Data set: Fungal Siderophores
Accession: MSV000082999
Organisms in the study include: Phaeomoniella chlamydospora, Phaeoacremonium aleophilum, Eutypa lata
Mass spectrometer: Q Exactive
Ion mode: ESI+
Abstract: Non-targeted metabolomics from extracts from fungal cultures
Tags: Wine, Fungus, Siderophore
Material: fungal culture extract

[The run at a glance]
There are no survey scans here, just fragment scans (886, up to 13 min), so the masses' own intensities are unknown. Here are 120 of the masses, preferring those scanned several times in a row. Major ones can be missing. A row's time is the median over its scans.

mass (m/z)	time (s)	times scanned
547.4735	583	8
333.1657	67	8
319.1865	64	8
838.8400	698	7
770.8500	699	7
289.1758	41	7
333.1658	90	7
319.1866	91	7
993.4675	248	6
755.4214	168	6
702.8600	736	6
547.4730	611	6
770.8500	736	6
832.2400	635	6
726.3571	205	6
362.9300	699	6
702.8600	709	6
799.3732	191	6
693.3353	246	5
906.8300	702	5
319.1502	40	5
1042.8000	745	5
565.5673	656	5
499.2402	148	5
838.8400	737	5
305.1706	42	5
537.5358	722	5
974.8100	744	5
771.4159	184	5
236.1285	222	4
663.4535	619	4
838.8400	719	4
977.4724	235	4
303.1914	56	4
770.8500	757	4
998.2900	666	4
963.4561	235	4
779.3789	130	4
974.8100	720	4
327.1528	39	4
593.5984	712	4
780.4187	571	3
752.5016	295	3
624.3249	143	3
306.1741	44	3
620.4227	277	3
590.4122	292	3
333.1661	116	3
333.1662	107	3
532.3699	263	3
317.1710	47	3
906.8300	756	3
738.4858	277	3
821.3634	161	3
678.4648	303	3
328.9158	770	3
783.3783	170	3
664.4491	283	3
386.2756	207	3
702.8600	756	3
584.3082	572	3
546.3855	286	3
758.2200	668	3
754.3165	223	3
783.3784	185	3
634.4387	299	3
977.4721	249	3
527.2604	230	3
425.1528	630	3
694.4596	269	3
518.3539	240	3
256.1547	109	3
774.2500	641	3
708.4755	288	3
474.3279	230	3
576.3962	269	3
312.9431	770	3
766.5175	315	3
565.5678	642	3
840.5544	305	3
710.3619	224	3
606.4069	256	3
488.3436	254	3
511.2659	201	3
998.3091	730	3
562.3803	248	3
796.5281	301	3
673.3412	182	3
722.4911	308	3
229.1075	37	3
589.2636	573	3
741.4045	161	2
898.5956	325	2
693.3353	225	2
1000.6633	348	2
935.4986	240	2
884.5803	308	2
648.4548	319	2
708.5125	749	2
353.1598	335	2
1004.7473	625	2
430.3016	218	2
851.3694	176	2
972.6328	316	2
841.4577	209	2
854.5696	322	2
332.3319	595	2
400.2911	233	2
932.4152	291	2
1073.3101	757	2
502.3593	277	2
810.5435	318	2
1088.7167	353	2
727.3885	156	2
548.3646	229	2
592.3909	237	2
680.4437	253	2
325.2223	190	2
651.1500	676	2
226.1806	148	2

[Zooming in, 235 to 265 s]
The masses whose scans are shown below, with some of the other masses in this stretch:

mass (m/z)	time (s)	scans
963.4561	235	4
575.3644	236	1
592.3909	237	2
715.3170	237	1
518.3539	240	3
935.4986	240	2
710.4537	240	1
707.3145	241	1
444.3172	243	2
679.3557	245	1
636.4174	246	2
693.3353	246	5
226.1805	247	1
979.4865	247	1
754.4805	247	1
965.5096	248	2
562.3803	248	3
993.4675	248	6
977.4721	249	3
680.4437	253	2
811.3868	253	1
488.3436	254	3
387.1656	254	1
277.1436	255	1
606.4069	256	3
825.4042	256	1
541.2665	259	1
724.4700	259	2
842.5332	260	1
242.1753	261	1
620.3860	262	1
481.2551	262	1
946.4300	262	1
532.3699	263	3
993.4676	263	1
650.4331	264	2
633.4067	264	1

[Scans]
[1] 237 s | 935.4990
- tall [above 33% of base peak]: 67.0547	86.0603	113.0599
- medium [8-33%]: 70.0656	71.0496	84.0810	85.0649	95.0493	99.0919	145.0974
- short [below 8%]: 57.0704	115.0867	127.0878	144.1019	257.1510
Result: Fragments with one fitting formula: 99.0919 C5H11N2+, 86.0603 C4H8NO+, 84.0810 C5H10N+, 70.0656 C4H8N+, 67.0547 C5H7+, 57.0704 C4H9+.

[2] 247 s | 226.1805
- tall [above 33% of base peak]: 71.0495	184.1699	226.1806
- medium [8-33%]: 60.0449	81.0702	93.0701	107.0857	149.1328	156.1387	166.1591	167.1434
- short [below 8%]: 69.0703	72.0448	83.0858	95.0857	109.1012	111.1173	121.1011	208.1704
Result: The ion is C13H24NO2+.
Peak assignments: 60.0449 C2H6NO+ (loss of C11H18O) | 69.0703 C5H9+ (loss of C8H15NO2) | 71.0495 C4H7O+ (loss of C9H17NO) | 72.0448 C3H6NO+ (loss of C10H18O) | 81.0702 C6H9+ (loss of C7H15NO2) | 83.0858 C6H11+ (loss of C7H13NO2) | 93.0701 C7H9+ (loss of C6H15NO2) | 95.0857 C7H11+ (loss of C6H13NO2) | 107.0857 C8H11+ (loss of C5H13NO2) | 109.1012 C8H13+ (loss of C5H11NO2) | 111.1173 C8H15+ (loss of C5H9NO2) | 121.1011 C9H13+ (loss of C4H11NO2) | 149.1328 C11H17+ (loss of C2H7NO2) | 156.1387 C9H18NO+ (loss of C4H6O) | 166.1591 C11H20N+ (loss of C2H4O2) | 167.1434 C11H19O+ (loss of C2H5NO) | 184.1699 C11H22NO+ (loss of C2H2O) | 208.1704 C13H22NO+ (loss of H2O) | 226.1806 C13H24NO2+ (precursor)

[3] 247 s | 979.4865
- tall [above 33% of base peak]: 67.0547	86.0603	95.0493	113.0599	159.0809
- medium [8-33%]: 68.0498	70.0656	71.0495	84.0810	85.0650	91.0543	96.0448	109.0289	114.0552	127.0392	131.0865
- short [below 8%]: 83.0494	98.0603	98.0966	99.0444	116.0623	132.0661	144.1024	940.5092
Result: Fragments with one fitting formula: 114.0552 C5H8NO2+, 98.0966 C6H12N+, 91.0543 C7H7+, 86.0603 C4H8NO+, 84.0810 C5H10N+, 70.0656 C4H8N+, 68.0498 C4H6N+, 67.0547 C5H7+.

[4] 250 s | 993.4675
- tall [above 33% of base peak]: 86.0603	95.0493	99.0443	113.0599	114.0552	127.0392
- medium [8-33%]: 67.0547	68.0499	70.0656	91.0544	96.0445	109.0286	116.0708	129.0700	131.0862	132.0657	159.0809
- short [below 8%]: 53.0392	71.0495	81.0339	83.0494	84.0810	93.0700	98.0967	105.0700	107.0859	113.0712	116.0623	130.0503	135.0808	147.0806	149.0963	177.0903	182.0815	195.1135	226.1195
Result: Fragments with one fitting formula: 131.0862 C10H11+, 129.0700 C10H9+, 116.0708 C5H10NO2+, 114.0552 C5H8NO2+, 113.0712 C5H9N2O+, 98.0967 C6H12N+, 93.0700 C7H9+, 91.0544 C7H7+, 86.0603 C4H8NO+, 84.0810 C5H10N+, 70.0656 C4H8N+, 68.0499 C4H6N+, 67.0547 C5H7+.

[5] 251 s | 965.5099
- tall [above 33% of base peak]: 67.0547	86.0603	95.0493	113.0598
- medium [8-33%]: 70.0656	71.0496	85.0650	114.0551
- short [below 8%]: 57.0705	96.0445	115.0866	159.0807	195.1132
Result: Fragments with one fitting formula: 115.0866 C5H11N2O+, 114.0551 C5H8NO2+, 86.0603 C4H8NO+, 70.0656 C4H8N+, 67.0547 C5H7+, 57.0705 C4H9+.

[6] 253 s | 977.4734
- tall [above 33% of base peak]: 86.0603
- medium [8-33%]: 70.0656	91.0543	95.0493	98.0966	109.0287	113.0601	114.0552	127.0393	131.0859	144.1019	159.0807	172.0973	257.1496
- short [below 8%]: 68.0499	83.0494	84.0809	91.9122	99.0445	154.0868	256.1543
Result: Fragments with one fitting formula: 131.0859 C10H11+, 114.0552 C5H8NO2+, 98.0966 C6H12N+, 91.0543 C7H7+, 86.0603 C4H8NO+, 70.0656 C4H8N+, 68.0499 C4H6N+.

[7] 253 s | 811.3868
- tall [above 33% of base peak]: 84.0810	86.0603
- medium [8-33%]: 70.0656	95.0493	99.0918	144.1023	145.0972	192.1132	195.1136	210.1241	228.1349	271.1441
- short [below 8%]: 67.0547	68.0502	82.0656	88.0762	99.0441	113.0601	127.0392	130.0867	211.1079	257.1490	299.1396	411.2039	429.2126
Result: Fragments with one fitting formula: 99.0918 C5H11N2+, 86.0603 C4H8NO+, 84.0810 C5H10N+, 82.0656 C5H8N+, 70.0656 C4H8N+, 68.0502 C4H6N+, 67.0547 C5H7+.

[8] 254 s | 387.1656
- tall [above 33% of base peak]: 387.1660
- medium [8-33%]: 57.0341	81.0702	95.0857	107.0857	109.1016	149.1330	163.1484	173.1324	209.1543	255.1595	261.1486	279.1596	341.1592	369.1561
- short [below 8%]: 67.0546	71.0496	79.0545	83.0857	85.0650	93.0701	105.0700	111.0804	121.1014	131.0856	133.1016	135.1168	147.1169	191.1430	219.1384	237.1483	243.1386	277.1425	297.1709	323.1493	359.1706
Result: Tentative composition C18H27O9+.
Peak assignments: 57.0341 C3H5O+ | 67.0546 C5H7+ | 71.0496 C4H7O+ | 79.0545 C6H7+ | 81.0702 C6H9+ | 83.0857 C6H11+ | 85.0650 C5H9O+ | 93.0701 C7H9+ | 95.0857 C7H11+ | 105.0700 C8H9+ | 107.0857 C8H11+ | 109.1016 C8H13+ | 111.0804 C7H11O+ | 121.1014 C9H13+ | 131.0856 C10H11+ | 133.1016 C10H13+ | 135.1168 C10H15+ | 147.1169 C11H15+ | 149.1330 C11H17+ | 163.1484 C12H19+ | 173.1324 C13H17+ | 191.1430 C13H19O+ (loss of C5H8O8) | 209.1543 C13H21O2+ (loss of C5H6O7) | 219.1384 C14H19O2+ (loss of C4H8O7) | 237.1483 C14H21O3+ (loss of C4H6O6) | 243.1386 C16H19O2+ | 255.1595 C14H23O4+ (loss of C4H4O5) | 261.1486 C16H21O3+ (loss of C2H6O6) | 277.1425 C16H21O4+ (loss of C2H6O5) | 279.1596 C16H23O4+ (loss of C2H4O5) | 297.1709 C16H25O5+ (loss of C2H2O4) | 323.1493 C17H23O6+ (loss of CH2O2 + H2O) | 341.1592 C17H25O7+ (loss of CH2O2) | 359.1706 C17H27O8+ (loss of CO) | 369.1561 C18H25O8+ (loss of H2O) | 387.1660 C18H27O9+ (precursor)

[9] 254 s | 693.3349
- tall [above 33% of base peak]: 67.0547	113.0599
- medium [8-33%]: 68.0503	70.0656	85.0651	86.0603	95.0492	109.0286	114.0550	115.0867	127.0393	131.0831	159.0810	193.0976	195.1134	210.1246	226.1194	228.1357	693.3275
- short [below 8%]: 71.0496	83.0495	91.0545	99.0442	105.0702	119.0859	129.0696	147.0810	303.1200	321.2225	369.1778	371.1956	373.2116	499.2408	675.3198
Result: Fragments with one fitting formula: 119.0859 C9H11+, 115.0867 C5H11N2O+, 114.0550 C5H8NO2+, 105.0702 C8H9+, 91.0545 C7H7+, 86.0603 C4H8NO+, 70.0656 C4H8N+, 68.0503 C4H6N+, 67.0547 C5H7+.

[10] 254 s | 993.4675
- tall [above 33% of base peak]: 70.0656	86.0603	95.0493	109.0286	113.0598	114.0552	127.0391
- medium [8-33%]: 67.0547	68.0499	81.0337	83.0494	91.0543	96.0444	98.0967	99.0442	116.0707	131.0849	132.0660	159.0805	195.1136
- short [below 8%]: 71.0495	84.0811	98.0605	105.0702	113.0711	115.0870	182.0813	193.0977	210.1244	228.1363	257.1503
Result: Fragments with one fitting formula: 116.0707 C5H10NO2+, 115.0870 C5H11N2O+, 114.0552 C5H8NO2+, 113.0711 C5H9N2O+, 105.0702 C8H9+, 98.0967 C6H12N+, 91.0543 C7H7+, 86.0603 C4H8NO+, 84.0811 C5H10N+, 70.0656 C4H8N+, 68.0499 C4H6N+, 67.0547 C5H7+.

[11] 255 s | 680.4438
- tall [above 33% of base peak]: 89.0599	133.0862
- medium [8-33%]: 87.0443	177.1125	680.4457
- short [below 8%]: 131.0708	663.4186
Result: C30H66NO15+; most likely C30H62O15 as [M+NH4]+. No structure assigned.
Structure candidates for C30H62O15 [M+NH4]+, most likely first: CCOCCOCCOCCOCCOCCOCCOCCOCCOCCOCCOCCOCCOCCOCCO (0.43) | OCCOCCOCCOCCOCCOCCOCCCCOCCOCCOCCOCCOCCOCCOCCO (0.17) | none of these (0.40)
Peak assignments: 87.0443 C4H7O2+ | 89.0599 C4H9O2+ | 131.0708 C6H11O3+ | 133.0862 C6H13O3+ | 177.1125 C8H17O4+ | 663.4186 C30H63O15+ (loss of NH3) | 680.4457 C30H66NO15+ (precursor)

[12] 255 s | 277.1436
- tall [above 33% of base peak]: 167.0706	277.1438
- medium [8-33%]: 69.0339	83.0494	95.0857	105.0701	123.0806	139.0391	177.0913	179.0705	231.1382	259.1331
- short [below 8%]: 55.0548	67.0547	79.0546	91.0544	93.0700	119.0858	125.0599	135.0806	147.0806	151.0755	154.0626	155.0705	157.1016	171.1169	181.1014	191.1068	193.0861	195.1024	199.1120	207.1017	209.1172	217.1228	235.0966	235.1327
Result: The ion is C16H21O4+. Likely class: Pyrans.
Peak assignments: 55.0548 C4H7+ | 67.0547 C5H7+ | 69.0339 C4H5O+ | 79.0546 C6H7+ (loss of C10H14O4) | 83.0494 C5H7O+ (loss of C11H14O3) | 91.0544 C7H7+ (loss of C9H14O4) | 93.0700 C7H9+ (loss of C9H12O4) | 95.0857 C7H11+ (loss of C9H10O4) | 105.0701 C8H9+ (loss of C8H12O4) | 119.0858 C9H11+ (loss of C7H10O4) | 123.0806 C8H11O+ (loss of C8H10O3) | 125.0599 C7H9O2+ (loss of C9H12O2) | 135.0806 C9H11O+ (loss of C7H10O3) | 139.0391 C7H7O3+ (loss of C9H14O) | 147.0806 C10H11O+ (loss of C6H10O3) | 151.0755 C9H11O2+ (loss of C7H10O2) | 155.0705 C8H11O3+ (loss of C8H10O) | 157.1016 C12H13+ (loss of C4H8O4) | 167.0706 C9H11O3+ (loss of C7H10O) | 171.1169 C13H15+ (loss of C3H6O4) | 177.0913 C11H13O2+ (loss of C5H8O2) | 179.0705 C10H11O3+ (loss of C6H10O) | 181.1014 C14H13+ | 191.1068 C12H15O2+ (loss of C4H6O2) | 193.0861 C11H13O3+ (loss of C5H8O) | 195.1024 C11H15O3+ (loss of C5H6O) | 199.1120 C14H15O+ (loss of C2H6O3) | 207.1017 C12H15O3+ (loss of C4H6O) | 209.1172 C12H17O3+ (loss of C4H4O) | 217.1228 C14H17O2+ (loss of C2H4O2) | 231.1382 C15H19O2+ (loss of CH2O2) | 235.0966 C13H15O4+ (loss of C3H6) | 235.1327 C14H19O3+ (loss of C2H2O) | 259.1331 C16H19O3+ (loss of H2O) | 277.1438 C16H21O4+ (precursor)

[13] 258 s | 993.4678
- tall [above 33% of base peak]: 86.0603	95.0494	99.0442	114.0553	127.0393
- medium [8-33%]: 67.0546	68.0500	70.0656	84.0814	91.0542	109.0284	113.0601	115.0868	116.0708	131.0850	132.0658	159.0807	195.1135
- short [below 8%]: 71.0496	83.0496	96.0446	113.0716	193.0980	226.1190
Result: Fragments with one fitting formula: 116.0708 C5H10NO2+, 115.0868 C5H11N2O+, 114.0553 C5H8NO2+, 91.0542 C7H7+, 86.0603 C4H8NO+, 84.0814 C5H10N+, 70.0656 C4H8N+, 68.0500 C4H6N+, 67.0546 C5H7+.

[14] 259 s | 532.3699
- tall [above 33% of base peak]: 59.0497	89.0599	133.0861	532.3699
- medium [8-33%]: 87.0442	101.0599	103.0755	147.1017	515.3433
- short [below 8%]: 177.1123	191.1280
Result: C24H54NO11+; most likely C24H50O11 as [M+NH4]+. No structure assigned. Likely class: Organooxygen compounds.
Structure candidates for C24H50O11 [M+NH4]+, most likely first: COCCOCCOCCOCCOCCOCCOCCOCCOCCOCCOC(C)C (0.17) | none of these (0.83)
Peak assignments: 59.0497 C3H7O+ | 87.0442 C4H7O2+ | 89.0599 C4H9O2+ | 101.0599 C5H9O2+ | 103.0755 C5H11O2+ | 133.0861 C6H13O3+ | 147.1017 C7H15O3+ | 177.1123 C8H17O4+ | 191.1280 C9H19O4+ | 515.3433 C24H51O11+ (loss of NH3) | 532.3699 C24H54NO11+ (precursor)

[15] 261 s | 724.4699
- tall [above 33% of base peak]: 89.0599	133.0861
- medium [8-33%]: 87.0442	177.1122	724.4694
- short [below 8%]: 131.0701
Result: Tentative composition C32H70NO16+.
Structure candidates for C32H66O16 [M+NH4]+, most likely first: OCCOCCOCCOCCOCCOCCOCCOCCCCOCCOCCOCCOCCOCCOCCOCCO (in silico) (0.11) | CCOCCOCCOCCOCCOCCOCCOCCOCCOCCOCCOCCOCCOCCOCCOCCO (0.04) | none of these (0.85)
Peak assignments: 87.0442 C4H7O2+ | 89.0599 C4H9O2+ | 131.0701 C6H11O3+ | 133.0861 C6H13O3+ | 177.1122 C8H17O4+ | 724.4694 C32H70NO16+ (precursor)

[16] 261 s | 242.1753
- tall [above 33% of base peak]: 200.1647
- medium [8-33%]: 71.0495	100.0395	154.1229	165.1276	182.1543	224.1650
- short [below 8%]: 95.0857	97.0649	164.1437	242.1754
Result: C13H24NO3+; most likely C13H23NO3 as [M+H]+. No structure assigned.
Peak assignments: 71.0495 C4H7O+ (loss of C9H17NO2) | 95.0857 C7H11+ (loss of C6H13NO3) | 97.0649 C6H9O+ (loss of C7H15NO2) | 100.0395 C4H6NO2+ (loss of C9H18O) | 154.1229 C9H16NO+ (loss of C4H8O2) | 164.1437 C11H18N+ (loss of C2H6O3) | 165.1276 C11H17O+ (loss of C2H7NO2) | 182.1543 C11H20NO+ (loss of C2H4O2) | 200.1647 C11H22NO2+ (loss of C2H2O) | 224.1650 C13H22NO2+ (loss of H2O) | 242.1754 C13H24NO3+ (precursor)

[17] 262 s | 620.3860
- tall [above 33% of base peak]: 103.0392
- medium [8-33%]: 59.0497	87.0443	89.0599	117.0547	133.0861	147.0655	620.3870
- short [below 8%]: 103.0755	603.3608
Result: C27H58NO14+; most likely C27H54O14 as [M+NH4]+. No structure assigned. Likely class: Carboxylic acids and derivatives.
Peak assignments: 59.0497 C3H7O+ | 87.0443 C4H7O2+ | 89.0599 C4H9O2+ | 103.0392 C4H7O3+ | 103.0755 C5H11O2+ | 117.0547 C5H9O3+ | 133.0861 C6H13O3+ | 147.0655 C6H11O4+ | 603.3608 C27H55O14+ (loss of NH3) | 620.3870 C27H58NO14+ (precursor)

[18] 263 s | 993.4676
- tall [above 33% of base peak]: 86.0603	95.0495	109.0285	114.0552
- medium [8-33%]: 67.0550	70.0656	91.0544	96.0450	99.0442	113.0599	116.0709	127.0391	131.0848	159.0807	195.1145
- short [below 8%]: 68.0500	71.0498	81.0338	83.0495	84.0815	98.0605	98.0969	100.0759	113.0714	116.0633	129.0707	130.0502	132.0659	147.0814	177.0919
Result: Fragments with one fitting formula: 129.0707 C10H9+, 116.0709 C5H10NO2+, 114.0552 C5H8NO2+, 91.0544 C7H7+, 86.0603 C4H8NO+, 70.0656 C4H8N+, 68.0500 C4H6N+, 67.0550 C5H7+.

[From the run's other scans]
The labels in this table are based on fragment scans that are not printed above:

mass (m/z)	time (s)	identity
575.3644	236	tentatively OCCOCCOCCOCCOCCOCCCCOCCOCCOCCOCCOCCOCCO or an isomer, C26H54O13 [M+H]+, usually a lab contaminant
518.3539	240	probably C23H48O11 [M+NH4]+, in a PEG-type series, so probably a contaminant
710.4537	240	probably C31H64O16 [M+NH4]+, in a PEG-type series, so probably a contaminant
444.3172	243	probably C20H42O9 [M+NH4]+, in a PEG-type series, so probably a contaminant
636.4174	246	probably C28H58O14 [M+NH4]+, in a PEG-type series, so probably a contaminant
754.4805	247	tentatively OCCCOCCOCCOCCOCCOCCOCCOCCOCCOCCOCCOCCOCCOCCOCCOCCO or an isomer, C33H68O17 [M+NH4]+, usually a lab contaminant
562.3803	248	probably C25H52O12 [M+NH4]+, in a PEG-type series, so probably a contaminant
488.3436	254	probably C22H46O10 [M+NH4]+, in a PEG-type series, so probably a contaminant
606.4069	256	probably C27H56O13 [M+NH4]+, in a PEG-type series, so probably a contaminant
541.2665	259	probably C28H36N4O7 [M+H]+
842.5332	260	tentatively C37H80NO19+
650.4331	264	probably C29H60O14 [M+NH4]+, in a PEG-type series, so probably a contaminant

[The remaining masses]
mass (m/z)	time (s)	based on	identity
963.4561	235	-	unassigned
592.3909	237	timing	probably [M+NH4]+ of the molecule that gives 575.3644 (tentatively OCCOCCOCCOCCOCCOCCCCOCCOCCOCCOCCOCCOCCO or an isomer), usually a lab contaminant
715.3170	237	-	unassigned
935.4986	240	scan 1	unassigned
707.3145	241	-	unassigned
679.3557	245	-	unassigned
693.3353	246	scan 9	unassigned
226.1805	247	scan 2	C13H24NO2+
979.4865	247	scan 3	unassigned
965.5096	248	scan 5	unassigned
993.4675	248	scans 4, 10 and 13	unassigned
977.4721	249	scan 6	unassigned
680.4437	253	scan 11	probably C30H62O15 [M+NH4]+, in a PEG-type series, so probably a contaminant
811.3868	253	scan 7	unassigned
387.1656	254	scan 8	tentatively C18H27O9+
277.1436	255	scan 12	C16H21O4+
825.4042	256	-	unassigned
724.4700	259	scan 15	tentatively C32H70NO16+, in a PEG-type series, so probably a contaminant
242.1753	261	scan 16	probably C13H23NO3 [M+H]+
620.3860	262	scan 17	probably C27H54O14 [M+NH4]+
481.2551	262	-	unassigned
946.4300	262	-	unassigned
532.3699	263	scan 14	probably C24H50O11 [M+NH4]+, in a PEG-type series, so probably a contaminant
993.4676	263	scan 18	unassigned
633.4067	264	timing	probably [M+H]+ of the molecule that gives 650.4331 (C29H60O14), in a PEG-type series, so probably a contaminant

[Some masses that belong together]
- At 236 s, 2 masses probably come from one molecule, tentatively OCCOCCOCCOCCOCCOCCCCOCCOCCOCCOCCOCCOCCO or an isomer (C26H54O13), usually a lab contaminant: 575.3644 [M+H]+ and 592.3909 [M+NH4]+.
- At 264 s, 2 masses probably come from one molecule, C29H60O14, in a PEG-type series, so probably a contaminant: 650.4331 [M+NH4]+ and 633.4067 [M+H]+.